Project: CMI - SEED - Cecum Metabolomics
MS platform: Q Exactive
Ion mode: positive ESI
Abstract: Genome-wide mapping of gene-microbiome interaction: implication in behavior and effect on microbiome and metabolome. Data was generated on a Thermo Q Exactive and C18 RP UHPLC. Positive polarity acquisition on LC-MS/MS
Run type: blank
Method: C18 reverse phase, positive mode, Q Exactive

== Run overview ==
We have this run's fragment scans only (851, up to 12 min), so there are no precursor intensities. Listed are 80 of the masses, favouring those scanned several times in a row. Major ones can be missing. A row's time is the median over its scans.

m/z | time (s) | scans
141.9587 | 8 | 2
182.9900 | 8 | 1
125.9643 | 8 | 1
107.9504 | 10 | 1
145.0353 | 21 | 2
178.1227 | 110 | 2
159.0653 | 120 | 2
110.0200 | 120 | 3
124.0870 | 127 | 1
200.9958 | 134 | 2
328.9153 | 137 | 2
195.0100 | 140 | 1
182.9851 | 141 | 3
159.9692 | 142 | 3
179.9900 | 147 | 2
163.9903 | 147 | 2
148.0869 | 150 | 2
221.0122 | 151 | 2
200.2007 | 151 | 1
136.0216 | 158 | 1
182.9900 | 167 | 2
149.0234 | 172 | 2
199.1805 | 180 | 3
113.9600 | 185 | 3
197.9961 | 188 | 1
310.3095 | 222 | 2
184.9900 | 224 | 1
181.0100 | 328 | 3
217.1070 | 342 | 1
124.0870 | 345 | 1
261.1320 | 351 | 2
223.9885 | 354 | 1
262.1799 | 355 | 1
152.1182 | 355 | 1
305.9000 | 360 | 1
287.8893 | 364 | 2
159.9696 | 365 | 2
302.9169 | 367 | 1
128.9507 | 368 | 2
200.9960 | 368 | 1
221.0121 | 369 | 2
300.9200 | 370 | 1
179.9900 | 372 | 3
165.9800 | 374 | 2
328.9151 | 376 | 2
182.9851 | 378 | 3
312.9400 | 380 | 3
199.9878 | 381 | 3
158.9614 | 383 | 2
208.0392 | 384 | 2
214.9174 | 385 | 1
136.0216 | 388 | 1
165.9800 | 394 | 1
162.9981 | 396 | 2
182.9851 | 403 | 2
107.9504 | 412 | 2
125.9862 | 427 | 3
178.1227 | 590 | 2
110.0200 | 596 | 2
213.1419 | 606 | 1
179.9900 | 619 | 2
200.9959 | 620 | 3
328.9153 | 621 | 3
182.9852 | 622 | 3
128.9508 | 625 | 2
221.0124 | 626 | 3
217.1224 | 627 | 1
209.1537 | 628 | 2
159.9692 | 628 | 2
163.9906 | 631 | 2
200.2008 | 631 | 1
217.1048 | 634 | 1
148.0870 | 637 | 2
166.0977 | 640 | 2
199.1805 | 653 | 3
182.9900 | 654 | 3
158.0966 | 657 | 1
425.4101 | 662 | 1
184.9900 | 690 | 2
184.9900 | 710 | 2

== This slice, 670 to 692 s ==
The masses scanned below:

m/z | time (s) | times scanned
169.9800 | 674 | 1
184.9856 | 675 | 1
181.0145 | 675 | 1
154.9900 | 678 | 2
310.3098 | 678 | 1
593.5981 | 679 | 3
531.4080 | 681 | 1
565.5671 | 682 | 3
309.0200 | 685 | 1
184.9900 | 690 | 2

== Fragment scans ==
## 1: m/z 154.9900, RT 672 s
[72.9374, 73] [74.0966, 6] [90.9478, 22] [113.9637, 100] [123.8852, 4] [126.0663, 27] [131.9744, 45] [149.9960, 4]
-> Likely inorganic or metal-containing ion.

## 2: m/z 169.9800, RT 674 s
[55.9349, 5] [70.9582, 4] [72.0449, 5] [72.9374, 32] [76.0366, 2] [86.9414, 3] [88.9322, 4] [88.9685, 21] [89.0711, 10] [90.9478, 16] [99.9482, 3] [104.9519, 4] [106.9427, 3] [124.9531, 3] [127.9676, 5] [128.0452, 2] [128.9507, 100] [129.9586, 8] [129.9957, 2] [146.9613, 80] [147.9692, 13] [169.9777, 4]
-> Likely inorganic or metal-containing ion.

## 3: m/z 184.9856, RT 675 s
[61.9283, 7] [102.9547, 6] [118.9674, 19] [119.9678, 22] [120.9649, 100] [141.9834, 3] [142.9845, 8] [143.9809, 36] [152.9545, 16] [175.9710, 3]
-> Likely inorganic or metal-containing ion.

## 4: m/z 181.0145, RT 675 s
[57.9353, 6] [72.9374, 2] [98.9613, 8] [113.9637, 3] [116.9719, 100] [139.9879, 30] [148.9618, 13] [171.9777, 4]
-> Likely inorganic or metal-containing ion.

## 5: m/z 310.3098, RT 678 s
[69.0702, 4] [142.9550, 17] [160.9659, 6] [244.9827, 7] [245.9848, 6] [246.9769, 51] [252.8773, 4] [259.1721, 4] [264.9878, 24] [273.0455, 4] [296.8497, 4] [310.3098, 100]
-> Composition C20H40NO+; not identified further. This scan alone may not settle the call.

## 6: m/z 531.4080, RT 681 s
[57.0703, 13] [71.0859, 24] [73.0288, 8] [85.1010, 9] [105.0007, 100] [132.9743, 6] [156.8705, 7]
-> Ion formula probably C30H59O5S+. Likely class: Carboxylic acids and derivatives.
Chance of each structure for C30H58O5S [M+H]+:
  Didodecyl 3,3'-sulphinylbispropionate, CCCCCCCCCCCCOC(=O)CC[S+]([O-])CCC(=O)OCCCCCCCCCCCC (0.28)
  CCCCCCCCCCCCOC(=O)CCSCCC(=O)OCCCCCCCCCCCCO (in silico) (0.03)
  other (0.69)
Peak formulas, by exact mass:
  57.0703 C4H9+
  71.0859 C5H11+
  73.0288 C3H5O2+
  85.1010 C6H13+
  105.0007 C3H5O2S+

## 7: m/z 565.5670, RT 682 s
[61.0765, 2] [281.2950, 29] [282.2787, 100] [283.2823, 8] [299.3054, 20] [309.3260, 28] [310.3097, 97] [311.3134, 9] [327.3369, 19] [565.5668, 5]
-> Tentatively N-[2-(hexadecanoylamino)ethyl]octadecanamide, CCCCCCCCCCCCCCCCCC(=O)NCCNC(=O)CCCCCCCCCCCCCCC or a related isomer (C36H72N2O2, [M+H]+). Likely class: Fatty Acyls.
Chance of each structure for C36H72N2O2 [M+H]+:
  N-[2-(hexadecanoylamino)ethyl]octadecanamide, CCCCCCCCCCCCCCCCCC(=O)NCCNC(=O)CCCCCCCCCCCCCCC (0.43)
  other (0.57)
Peak formulas, by exact mass:
  281.2950 C18H37N2+
  282.2787 C18H36NO+
  299.3054 C18H39N2O+
  309.3260 C20H41N2+
  310.3097 C20H40NO+
  327.3369 C20H43N2O+
  565.5668 precursor

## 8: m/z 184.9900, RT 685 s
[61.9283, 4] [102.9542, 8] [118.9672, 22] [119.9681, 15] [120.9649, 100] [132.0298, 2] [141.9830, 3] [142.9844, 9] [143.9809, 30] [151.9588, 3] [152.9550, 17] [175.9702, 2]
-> Likely inorganic or metal-containing ion.

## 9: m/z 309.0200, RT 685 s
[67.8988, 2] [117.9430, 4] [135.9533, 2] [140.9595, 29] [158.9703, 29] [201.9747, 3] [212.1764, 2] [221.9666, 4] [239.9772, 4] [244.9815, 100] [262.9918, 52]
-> Likely inorganic or metal-containing ion.

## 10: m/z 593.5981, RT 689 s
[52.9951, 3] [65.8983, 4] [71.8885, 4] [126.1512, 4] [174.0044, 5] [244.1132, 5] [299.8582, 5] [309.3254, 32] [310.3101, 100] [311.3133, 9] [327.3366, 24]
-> Tentatively CCCCCCCCCCCCCCCCCC(=O)NCCNC(=O)CCCCCCCCCCCCCCCCC or a related isomer (C38H76N2O2, [M+H]+). Likely class: Fatty Acyls.
Chance of each structure for C38H76N2O2 [M+H]+:
  CCCCCCCCCCCCCCCCCC(=O)NCCNC(=O)CCCCCCCCCCCCCCCCC (0.44)
  other (0.56)
Peak formulas, by exact mass:
  309.3254 C20H41N2+
  310.3101 C20H40NO+
  327.3366 C20H43N2O+

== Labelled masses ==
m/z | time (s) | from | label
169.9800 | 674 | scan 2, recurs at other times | probably an inorganic or metal-containing ion (perhaps background, or a peak's tail)
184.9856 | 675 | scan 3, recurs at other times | probably an inorganic or metal-containing ion (perhaps background, or a peak's tail)
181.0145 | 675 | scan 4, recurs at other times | probably an inorganic or metal-containing ion (perhaps background, or a peak's tail)
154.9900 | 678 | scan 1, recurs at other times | probably an inorganic or metal-containing ion (perhaps background, or a peak's tail)
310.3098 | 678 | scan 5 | probably C20H40NO+
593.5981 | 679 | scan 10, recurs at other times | tentatively CCCCCCCCCCCCCCCCCC(=O)NCCNC(=O)CCCCCCCCCCCCCCCCC or an isomer, C38H76N2O2 [M+H]+, usually a lab contaminant (perhaps background, or a peak's tail)
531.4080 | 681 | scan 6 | tentatively C30H59O5S+
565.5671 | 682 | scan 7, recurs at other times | tentatively N-[2-(hexadecanoylamino)ethyl]octadecanamide or an isomer, C36H72N2O2 [M+H]+, usually a lab contaminant (perhaps background, or a peak's tail)
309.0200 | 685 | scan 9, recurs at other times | probably an inorganic or metal-containing ion (perhaps background, or a peak's tail)
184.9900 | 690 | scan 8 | probably an inorganic or metal-containing ion